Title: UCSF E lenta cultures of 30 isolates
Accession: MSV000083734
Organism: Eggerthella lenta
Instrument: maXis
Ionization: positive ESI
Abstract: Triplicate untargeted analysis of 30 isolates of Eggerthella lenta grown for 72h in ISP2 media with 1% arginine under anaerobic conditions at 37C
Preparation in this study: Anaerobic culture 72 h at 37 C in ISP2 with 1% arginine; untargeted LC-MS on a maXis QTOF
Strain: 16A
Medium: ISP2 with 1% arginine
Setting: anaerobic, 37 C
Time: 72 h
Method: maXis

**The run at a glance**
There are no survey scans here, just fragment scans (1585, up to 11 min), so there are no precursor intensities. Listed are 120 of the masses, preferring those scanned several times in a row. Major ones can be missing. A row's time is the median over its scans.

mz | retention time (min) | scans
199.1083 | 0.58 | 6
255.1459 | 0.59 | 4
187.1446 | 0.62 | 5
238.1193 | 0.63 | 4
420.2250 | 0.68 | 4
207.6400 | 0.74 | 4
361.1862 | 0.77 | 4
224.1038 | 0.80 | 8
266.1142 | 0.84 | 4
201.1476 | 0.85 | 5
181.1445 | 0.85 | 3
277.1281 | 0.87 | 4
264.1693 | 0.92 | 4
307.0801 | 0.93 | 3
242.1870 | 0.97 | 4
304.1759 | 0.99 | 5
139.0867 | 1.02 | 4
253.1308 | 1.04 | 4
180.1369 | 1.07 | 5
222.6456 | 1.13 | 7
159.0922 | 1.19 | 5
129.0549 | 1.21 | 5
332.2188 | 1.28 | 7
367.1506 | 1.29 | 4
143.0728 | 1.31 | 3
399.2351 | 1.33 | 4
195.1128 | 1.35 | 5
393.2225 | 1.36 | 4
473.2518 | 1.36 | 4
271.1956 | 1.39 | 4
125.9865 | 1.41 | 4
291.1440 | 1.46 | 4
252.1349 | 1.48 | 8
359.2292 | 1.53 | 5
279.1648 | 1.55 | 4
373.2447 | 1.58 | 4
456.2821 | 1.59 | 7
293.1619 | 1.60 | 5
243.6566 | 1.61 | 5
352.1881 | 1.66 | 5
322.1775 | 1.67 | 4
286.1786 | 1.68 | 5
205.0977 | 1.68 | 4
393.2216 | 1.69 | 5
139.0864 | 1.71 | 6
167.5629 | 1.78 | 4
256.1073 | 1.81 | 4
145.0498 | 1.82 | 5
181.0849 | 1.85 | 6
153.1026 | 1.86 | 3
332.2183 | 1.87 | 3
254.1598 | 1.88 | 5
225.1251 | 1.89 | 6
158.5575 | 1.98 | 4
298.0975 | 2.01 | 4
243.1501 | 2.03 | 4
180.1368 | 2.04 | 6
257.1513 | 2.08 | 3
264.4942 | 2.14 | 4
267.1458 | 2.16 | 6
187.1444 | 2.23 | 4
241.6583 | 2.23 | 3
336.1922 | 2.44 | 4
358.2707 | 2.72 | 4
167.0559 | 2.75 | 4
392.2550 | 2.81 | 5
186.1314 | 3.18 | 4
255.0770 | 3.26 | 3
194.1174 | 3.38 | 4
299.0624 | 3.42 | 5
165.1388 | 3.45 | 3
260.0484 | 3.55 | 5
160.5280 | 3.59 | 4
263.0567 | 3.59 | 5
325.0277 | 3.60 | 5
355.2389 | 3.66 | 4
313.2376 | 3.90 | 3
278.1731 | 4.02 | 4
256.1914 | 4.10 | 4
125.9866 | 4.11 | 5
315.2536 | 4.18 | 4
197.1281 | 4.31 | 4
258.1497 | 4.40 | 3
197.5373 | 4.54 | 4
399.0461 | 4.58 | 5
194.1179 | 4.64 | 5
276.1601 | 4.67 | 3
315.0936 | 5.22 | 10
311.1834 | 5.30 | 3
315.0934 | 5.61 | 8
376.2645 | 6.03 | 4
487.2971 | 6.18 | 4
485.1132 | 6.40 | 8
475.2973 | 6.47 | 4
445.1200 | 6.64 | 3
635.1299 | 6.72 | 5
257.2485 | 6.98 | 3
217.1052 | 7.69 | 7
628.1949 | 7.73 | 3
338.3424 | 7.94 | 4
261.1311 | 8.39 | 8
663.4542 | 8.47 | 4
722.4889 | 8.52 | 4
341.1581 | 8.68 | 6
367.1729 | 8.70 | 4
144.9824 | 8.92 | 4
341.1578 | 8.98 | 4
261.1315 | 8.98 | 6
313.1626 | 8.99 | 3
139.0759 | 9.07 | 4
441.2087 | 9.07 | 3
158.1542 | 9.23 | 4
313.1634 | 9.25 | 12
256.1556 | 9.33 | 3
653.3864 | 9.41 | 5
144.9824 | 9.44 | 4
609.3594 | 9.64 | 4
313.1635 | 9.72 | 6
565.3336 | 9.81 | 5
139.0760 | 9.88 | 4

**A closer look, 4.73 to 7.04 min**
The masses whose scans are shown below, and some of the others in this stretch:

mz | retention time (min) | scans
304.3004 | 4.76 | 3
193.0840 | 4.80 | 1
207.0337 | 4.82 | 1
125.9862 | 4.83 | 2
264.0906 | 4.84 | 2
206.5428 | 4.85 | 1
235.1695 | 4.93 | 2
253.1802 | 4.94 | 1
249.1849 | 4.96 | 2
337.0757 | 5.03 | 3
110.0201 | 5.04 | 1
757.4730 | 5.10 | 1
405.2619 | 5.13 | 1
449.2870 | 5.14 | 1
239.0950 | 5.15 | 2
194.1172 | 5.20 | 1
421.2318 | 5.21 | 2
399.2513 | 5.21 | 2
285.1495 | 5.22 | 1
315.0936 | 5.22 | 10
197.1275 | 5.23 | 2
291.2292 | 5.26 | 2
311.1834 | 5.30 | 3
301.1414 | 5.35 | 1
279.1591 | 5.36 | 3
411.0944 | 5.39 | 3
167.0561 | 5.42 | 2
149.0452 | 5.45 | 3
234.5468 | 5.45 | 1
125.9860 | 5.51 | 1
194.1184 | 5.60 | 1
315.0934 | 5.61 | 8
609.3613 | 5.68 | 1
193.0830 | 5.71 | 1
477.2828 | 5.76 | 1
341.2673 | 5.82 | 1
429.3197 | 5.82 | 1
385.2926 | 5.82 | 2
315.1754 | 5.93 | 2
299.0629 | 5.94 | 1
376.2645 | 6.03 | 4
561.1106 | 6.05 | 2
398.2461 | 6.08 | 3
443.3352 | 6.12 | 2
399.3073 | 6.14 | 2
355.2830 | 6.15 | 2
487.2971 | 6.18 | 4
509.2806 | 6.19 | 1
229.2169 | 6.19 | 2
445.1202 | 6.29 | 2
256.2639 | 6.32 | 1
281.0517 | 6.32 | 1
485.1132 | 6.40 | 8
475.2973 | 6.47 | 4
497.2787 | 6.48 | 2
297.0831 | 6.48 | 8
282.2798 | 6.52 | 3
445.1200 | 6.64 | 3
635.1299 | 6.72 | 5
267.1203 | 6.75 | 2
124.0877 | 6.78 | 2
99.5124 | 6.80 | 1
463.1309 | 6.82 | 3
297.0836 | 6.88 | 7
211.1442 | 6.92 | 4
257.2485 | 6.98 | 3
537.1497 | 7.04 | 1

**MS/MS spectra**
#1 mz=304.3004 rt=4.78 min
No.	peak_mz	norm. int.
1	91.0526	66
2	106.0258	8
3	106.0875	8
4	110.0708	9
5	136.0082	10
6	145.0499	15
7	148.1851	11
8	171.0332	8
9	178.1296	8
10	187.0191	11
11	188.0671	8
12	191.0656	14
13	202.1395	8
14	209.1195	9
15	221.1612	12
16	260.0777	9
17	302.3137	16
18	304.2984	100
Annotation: Best ion formula, uncertain: C21H38N+. Some main peaks are unassigned, so the spectrum may be mixed.

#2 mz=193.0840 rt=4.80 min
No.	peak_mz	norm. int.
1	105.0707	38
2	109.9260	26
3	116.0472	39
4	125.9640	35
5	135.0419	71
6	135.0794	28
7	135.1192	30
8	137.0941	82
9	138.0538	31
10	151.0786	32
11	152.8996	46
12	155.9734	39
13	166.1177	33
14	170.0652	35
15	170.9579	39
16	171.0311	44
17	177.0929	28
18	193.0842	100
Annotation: Best ion formula, uncertain: C9H14NaO3+. Some main peaks are unassigned, so the spectrum may be mixed.

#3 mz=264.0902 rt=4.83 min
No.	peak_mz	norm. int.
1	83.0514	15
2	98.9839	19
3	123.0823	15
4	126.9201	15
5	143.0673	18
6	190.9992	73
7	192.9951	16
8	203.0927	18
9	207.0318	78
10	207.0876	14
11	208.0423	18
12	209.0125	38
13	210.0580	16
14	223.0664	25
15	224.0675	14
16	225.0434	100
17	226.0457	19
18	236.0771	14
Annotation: Likely siloxane background ion. This scan alone may not settle the call. Confidence 0.93.

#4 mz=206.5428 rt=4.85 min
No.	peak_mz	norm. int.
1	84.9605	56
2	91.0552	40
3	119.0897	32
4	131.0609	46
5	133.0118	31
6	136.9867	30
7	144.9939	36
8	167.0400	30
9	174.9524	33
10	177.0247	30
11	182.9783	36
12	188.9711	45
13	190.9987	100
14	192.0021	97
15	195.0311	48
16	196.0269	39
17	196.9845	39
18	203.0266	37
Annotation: No formula scored well. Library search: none.

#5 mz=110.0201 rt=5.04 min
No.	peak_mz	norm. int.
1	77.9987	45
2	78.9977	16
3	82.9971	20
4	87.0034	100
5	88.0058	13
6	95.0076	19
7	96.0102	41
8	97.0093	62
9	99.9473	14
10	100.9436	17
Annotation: Likely inorganic or metal-containing ion. This scan alone may not settle the call. Confidence 0.80.

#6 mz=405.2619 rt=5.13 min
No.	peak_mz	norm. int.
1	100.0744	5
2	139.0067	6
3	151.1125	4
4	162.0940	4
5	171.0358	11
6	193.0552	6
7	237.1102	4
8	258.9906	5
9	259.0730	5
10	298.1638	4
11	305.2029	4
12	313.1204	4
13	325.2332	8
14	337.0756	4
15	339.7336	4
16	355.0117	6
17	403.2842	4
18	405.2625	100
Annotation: Low-mass fragments fit 151.1125 C10H15O+. No formula scored well. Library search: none.

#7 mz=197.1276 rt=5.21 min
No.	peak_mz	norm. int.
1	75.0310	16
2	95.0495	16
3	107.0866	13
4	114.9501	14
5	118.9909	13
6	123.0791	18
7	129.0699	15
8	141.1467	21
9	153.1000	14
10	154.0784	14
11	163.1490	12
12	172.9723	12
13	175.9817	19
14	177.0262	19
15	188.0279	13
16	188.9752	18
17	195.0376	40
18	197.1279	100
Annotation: Low-mass fragments fit 107.0866 C8H11+, 95.0495 C6H7O+. No formula scored well. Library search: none.

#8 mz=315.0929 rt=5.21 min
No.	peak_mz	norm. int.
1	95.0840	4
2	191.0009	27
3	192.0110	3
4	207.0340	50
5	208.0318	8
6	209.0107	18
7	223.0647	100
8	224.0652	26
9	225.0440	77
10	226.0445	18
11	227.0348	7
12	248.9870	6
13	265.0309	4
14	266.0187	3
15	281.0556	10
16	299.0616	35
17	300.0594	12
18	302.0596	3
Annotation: Likely siloxane background ion. Confidence 0.95.

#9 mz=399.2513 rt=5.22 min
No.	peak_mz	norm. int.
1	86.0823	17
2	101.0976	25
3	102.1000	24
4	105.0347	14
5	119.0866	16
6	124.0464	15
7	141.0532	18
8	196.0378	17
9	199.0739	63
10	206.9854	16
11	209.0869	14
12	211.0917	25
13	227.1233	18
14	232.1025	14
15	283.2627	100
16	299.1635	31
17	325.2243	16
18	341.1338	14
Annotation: Best ion formula, uncertain: C18H40O7P+. Some main peaks are unassigned, so the spectrum may be mixed.

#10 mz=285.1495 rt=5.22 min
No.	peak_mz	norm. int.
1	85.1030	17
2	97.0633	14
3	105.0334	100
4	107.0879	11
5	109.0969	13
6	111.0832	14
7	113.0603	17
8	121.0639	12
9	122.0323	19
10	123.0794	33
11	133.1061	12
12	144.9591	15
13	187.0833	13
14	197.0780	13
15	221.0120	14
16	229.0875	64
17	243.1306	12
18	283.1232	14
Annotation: Best ion formula, uncertain: C18H21O3+.

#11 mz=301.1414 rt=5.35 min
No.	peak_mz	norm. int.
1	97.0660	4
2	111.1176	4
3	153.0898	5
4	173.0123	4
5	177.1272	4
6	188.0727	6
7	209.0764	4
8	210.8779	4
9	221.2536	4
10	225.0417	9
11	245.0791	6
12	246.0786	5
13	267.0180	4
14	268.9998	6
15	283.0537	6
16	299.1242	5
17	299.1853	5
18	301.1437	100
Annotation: Best ion formula, uncertain: C16H22NaO4+.

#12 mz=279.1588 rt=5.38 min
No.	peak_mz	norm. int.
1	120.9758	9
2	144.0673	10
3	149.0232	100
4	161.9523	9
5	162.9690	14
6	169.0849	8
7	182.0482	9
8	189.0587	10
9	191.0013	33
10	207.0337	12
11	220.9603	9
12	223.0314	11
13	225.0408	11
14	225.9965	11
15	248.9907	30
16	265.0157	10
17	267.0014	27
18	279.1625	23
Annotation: Best ion formula, uncertain: C16H23O4+. Some main peaks are unassigned, so the spectrum may be mixed.

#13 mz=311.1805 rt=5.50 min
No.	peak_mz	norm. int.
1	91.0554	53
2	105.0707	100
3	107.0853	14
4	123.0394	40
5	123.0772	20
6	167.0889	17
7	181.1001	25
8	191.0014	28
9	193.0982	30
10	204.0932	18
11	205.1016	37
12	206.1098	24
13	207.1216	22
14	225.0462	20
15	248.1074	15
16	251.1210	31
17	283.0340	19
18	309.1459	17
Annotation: Low-mass fragments fit 107.0853 C8H11+, 105.0707 C8H9+, 91.0554 C7H7+. No formula scored well. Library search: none.

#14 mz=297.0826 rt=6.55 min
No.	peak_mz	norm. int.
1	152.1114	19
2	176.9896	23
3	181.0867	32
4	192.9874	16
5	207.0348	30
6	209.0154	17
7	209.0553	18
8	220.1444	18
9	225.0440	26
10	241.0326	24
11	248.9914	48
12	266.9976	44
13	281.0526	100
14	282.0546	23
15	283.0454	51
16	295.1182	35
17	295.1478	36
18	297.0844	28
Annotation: Likely siloxane background ion. Confidence 0.57.

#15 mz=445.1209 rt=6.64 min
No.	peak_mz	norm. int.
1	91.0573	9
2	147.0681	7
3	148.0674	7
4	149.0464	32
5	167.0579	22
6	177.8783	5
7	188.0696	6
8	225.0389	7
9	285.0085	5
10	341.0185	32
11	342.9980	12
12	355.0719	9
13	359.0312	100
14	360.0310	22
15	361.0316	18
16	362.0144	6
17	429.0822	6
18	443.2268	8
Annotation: Likely siloxane background ion. Confidence 0.61.

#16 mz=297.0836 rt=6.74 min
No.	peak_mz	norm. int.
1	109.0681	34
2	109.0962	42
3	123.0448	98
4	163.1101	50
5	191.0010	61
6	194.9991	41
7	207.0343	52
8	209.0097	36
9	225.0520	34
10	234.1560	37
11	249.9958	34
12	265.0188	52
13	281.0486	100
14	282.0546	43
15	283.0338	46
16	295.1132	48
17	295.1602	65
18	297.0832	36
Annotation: Likely siloxane background ion. Confidence 0.57.

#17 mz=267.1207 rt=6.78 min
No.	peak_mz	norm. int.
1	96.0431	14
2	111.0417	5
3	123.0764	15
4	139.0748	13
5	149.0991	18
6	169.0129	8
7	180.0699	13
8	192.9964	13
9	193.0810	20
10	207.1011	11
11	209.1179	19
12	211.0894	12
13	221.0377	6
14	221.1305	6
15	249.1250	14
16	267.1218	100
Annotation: Best ion formula, uncertain: C12H20NaO5+. The call may need more than this one scan.

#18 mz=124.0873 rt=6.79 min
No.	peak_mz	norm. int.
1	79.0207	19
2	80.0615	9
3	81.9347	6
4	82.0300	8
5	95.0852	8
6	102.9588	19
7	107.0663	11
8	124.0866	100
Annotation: Best ion formula, uncertain: C6H10N3+. This scan alone may not settle the call.

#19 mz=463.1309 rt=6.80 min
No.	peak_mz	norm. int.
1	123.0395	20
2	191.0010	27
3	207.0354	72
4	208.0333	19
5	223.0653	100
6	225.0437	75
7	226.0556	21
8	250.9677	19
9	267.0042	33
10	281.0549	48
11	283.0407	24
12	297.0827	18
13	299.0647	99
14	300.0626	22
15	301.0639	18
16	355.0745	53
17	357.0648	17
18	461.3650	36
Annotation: No formula scored well. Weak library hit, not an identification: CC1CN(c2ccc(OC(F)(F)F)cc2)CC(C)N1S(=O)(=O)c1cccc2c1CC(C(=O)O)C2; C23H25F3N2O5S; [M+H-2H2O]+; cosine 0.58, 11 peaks.

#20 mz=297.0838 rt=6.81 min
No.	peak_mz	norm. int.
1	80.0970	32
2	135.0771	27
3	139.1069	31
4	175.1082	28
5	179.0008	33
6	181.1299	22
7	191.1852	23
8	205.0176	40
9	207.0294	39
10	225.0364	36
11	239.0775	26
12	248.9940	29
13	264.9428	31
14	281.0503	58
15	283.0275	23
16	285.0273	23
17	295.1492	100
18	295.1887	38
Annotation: Best ion formula, uncertain: C12H13F3N2NaO2+. This scan alone may not settle the call. Some main peaks are unassigned, so the spectrum may be mixed.

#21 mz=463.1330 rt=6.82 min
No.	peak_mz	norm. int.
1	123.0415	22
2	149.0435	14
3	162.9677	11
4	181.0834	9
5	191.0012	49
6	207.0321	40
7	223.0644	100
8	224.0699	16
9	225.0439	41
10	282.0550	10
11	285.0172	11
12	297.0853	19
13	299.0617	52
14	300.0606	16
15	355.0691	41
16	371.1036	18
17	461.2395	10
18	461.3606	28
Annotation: Likely siloxane background ion. Confidence 0.97.

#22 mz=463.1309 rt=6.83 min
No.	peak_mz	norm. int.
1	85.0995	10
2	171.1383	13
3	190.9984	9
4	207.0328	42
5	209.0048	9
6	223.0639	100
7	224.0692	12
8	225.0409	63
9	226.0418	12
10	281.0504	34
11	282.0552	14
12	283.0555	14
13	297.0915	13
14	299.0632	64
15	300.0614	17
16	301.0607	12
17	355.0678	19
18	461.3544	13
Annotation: No formula scored well. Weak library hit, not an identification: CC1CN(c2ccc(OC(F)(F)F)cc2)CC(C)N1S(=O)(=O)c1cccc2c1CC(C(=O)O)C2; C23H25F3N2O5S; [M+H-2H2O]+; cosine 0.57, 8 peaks.

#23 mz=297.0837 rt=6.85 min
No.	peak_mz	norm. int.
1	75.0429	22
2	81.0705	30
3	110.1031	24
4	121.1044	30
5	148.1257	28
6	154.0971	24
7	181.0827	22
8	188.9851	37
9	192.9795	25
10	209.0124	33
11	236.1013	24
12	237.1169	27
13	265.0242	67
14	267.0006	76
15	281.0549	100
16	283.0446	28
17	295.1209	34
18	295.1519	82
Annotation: Best ion formula, uncertain: C12H13F3N2NaO2+. This scan alone may not settle the call. Some main peaks are unassigned, so the spectrum may be mixed.

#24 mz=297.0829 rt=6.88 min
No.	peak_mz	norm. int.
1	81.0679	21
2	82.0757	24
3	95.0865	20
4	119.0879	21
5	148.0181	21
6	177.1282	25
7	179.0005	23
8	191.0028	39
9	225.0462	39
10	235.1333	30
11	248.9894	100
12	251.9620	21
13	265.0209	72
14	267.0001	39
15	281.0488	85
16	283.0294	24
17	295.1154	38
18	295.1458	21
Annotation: Best ion formula, uncertain: C12H13F3N2NaO2+. This scan alone may not settle the call. Some main peaks are unassigned, so the spectrum may be mixed.

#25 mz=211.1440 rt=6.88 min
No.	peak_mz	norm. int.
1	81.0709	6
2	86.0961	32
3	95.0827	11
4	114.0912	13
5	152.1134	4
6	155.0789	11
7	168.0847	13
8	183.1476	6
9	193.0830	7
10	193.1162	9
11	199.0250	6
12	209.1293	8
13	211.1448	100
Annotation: Ion C11H19N2O2+, likely [M+H]+ of C11H18N2O2; structure open.

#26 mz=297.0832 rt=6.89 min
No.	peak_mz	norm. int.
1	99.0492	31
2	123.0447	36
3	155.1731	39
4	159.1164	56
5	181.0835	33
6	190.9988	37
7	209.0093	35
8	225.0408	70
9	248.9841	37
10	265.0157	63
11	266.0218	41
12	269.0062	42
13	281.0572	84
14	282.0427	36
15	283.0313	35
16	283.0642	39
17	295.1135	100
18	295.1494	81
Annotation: Best ion formula, uncertain: C12H13F3N2NaO2+. This scan alone may not settle the call. Some main peaks are unassigned, so the spectrum may be mixed.

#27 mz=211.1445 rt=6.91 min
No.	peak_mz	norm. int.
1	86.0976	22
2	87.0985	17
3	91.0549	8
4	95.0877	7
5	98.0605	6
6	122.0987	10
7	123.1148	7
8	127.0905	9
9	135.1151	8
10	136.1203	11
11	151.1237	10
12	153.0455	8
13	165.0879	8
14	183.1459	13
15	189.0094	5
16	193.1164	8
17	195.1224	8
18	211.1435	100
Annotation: Ion C11H19N2O2+, likely [M+H]+ of C11H18N2O2; structure open.

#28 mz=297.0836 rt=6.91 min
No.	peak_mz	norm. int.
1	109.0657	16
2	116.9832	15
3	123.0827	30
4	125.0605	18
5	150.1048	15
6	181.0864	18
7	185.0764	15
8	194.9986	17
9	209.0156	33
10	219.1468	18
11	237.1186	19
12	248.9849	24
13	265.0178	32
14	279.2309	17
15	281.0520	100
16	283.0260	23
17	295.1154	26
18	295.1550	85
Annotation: Likely siloxane background ion. Confidence 0.61.

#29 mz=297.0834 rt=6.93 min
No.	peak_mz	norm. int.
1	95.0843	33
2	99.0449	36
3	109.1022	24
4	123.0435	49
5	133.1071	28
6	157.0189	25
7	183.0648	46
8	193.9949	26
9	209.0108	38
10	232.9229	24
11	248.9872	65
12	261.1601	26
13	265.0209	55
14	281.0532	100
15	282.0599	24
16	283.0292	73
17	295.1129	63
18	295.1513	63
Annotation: Best ion formula, uncertain: C12H13F3N2NaO2+. This scan alone may not settle the call. Some main peaks are unassigned, so the spectrum may be mixed.

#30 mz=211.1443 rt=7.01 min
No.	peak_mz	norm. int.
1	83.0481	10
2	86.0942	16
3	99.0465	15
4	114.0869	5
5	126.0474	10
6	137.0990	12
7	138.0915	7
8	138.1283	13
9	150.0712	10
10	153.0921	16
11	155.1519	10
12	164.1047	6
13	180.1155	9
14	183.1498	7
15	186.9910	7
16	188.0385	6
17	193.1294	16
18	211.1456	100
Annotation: Composition C11H19N2O2+; not identified further.

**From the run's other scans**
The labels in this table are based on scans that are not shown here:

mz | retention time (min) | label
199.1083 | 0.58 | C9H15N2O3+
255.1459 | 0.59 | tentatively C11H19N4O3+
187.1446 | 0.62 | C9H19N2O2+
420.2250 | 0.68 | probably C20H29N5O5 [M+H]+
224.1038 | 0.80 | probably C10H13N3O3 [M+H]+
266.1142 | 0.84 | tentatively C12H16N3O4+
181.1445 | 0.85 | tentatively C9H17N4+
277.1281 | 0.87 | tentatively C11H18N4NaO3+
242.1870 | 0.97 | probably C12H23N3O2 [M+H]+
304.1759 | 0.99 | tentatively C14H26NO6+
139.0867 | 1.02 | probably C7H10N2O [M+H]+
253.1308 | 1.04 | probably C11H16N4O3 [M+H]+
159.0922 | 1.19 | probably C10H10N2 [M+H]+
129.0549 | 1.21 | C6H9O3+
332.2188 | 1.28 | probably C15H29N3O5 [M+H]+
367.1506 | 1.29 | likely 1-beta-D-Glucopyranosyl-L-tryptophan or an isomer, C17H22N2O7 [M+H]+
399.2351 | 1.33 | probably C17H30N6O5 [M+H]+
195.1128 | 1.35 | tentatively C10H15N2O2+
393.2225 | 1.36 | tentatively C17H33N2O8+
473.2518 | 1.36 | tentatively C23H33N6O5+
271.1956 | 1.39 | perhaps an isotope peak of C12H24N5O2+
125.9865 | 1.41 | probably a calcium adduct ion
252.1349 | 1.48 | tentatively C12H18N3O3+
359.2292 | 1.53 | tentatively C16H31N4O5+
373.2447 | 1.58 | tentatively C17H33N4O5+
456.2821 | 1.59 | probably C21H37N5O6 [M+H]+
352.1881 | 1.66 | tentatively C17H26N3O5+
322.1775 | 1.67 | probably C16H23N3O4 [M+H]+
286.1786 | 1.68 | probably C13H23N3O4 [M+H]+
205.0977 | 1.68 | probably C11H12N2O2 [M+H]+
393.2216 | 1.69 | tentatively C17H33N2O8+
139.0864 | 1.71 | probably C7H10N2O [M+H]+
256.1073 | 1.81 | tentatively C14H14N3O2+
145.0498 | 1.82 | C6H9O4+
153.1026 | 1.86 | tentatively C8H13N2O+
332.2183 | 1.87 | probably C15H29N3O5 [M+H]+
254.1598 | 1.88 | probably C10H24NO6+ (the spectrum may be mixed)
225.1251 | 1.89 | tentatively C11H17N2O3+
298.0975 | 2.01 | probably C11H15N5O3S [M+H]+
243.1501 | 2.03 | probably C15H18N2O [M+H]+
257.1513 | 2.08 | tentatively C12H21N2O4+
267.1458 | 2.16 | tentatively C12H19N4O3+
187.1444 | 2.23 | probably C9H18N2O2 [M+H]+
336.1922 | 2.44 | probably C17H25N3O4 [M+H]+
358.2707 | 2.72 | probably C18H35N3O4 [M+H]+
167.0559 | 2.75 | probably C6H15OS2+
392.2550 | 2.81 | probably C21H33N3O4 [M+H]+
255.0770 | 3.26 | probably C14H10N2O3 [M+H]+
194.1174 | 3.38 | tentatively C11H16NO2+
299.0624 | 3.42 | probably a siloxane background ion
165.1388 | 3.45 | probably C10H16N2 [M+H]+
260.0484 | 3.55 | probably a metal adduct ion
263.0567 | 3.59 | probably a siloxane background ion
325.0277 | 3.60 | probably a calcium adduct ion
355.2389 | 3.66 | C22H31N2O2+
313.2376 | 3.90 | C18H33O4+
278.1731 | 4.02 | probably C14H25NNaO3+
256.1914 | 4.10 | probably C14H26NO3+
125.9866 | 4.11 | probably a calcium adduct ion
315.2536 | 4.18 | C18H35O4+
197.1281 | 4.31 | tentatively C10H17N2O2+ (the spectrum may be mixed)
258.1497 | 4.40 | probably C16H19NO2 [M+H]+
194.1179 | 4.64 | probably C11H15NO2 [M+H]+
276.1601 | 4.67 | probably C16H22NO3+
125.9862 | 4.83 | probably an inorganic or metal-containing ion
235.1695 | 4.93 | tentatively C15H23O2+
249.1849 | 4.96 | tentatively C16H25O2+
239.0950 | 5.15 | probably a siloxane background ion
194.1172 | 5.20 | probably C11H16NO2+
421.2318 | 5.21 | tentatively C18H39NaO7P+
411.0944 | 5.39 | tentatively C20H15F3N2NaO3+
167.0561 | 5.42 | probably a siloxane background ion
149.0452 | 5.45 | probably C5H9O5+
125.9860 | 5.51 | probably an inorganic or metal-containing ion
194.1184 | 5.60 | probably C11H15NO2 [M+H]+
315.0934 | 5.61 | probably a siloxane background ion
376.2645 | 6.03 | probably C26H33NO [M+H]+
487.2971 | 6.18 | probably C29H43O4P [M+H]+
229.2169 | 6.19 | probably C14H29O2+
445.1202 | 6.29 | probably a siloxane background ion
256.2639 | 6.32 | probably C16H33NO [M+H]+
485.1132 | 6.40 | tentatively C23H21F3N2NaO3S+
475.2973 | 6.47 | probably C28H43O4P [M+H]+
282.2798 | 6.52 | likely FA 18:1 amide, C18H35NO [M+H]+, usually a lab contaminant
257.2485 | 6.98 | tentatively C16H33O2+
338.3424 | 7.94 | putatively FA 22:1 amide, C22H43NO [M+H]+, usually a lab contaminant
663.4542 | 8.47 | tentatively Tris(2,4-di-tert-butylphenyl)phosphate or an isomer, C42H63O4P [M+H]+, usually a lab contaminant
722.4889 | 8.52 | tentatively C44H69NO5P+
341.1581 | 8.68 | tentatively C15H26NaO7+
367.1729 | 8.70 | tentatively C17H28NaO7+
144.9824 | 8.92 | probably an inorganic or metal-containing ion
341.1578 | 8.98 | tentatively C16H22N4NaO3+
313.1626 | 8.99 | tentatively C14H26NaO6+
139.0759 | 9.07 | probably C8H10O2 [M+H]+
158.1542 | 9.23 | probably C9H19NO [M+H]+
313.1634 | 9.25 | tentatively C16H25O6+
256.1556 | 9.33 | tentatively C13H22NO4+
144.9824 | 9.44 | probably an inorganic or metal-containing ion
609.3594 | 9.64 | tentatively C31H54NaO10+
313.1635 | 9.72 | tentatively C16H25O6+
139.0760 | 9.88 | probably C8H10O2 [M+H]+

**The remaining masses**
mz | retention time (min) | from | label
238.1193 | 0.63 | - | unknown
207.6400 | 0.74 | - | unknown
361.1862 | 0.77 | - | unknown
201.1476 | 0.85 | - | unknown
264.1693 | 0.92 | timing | probably [M+Na]+ of the molecule that gives 242.1870 (C12H23N3O2)
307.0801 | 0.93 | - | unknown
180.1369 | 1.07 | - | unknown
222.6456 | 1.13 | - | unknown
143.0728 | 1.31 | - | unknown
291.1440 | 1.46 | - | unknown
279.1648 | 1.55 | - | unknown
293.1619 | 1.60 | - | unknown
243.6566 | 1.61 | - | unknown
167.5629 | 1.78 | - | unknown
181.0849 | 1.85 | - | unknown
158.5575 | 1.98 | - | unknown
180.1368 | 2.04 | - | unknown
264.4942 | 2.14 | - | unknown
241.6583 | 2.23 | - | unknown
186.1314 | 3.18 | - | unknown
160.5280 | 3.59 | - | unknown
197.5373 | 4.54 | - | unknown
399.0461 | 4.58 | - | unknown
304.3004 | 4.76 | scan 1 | tentatively C21H38N+ (the spectrum may be mixed)
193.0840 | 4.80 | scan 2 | tentatively C9H14NaO3+ (the spectrum may be mixed)
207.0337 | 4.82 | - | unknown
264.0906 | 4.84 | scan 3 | probably a siloxane background ion
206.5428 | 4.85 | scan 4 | unknown
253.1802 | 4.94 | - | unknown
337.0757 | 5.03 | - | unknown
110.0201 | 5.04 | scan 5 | probably an inorganic or metal-containing ion
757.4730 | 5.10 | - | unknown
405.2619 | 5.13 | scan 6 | unknown
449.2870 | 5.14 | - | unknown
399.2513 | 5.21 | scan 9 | tentatively C18H40O7P+ (the spectrum may be mixed)
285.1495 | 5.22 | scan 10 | tentatively C18H21O3+
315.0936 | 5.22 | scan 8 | probably a siloxane background ion
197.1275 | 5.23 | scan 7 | unknown
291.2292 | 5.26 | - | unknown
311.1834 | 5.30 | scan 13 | unknown
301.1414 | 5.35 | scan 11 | tentatively C16H22NaO4+
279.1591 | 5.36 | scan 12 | tentatively C16H23O4+ (the spectrum may be mixed)
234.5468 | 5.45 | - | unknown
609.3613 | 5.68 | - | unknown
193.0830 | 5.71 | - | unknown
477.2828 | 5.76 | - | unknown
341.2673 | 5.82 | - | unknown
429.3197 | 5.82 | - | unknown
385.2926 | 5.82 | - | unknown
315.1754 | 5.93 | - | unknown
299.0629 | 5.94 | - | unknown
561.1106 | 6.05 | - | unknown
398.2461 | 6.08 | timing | probably [M+Na]+ of the molecule that gives 376.2645 (C26H33NO)
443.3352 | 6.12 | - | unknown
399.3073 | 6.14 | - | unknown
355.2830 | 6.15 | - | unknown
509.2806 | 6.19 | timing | probably [M+Na]+ of the molecule that gives 487.2971 (C29H43O4P)
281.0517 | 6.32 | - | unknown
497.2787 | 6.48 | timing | probably [M+Na]+ of the molecule that gives 475.2973 (C28H43O4P)
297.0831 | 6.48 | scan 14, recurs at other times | probably a siloxane background ion (perhaps background, or a peak's tail)
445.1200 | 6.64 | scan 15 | probably a siloxane background ion
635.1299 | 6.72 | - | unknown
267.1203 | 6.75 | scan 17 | tentatively C12H20NaO5+
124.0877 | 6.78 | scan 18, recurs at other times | tentatively C6H10N3+ (perhaps background, or a peak's tail)
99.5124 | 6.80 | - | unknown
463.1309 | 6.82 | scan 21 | probably a siloxane background ion
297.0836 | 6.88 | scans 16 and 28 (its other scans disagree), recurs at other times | probably a siloxane background ion (perhaps background, or a peak's tail)
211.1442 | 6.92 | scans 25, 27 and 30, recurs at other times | probably C11H18N2O2 [M+H]+ (perhaps background, or a peak's tail)
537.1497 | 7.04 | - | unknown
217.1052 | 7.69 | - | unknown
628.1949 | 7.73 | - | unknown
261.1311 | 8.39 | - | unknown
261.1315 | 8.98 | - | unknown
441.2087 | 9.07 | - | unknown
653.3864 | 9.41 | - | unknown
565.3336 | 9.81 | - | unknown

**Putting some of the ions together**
- At 0.97 min, 2 masses probably come from one molecule, C12H23N3O2: 242.1870 [M+H]+ and 264.1693 [M+Na]+.
- At 6.03 min, 2 masses probably come from one molecule, C26H33NO: 376.2645 [M+H]+ and 398.2461 [M+Na]+.
- At 6.18 min, 2 masses probably come from one molecule, C29H43O4P: 487.2971 [M+H]+ and 509.2806 [M+Na]+.
- At 6.47 min, 2 masses probably come from one molecule, C28H43O4P: 475.2973 [M+H]+ and 497.2787 [M+Na]+.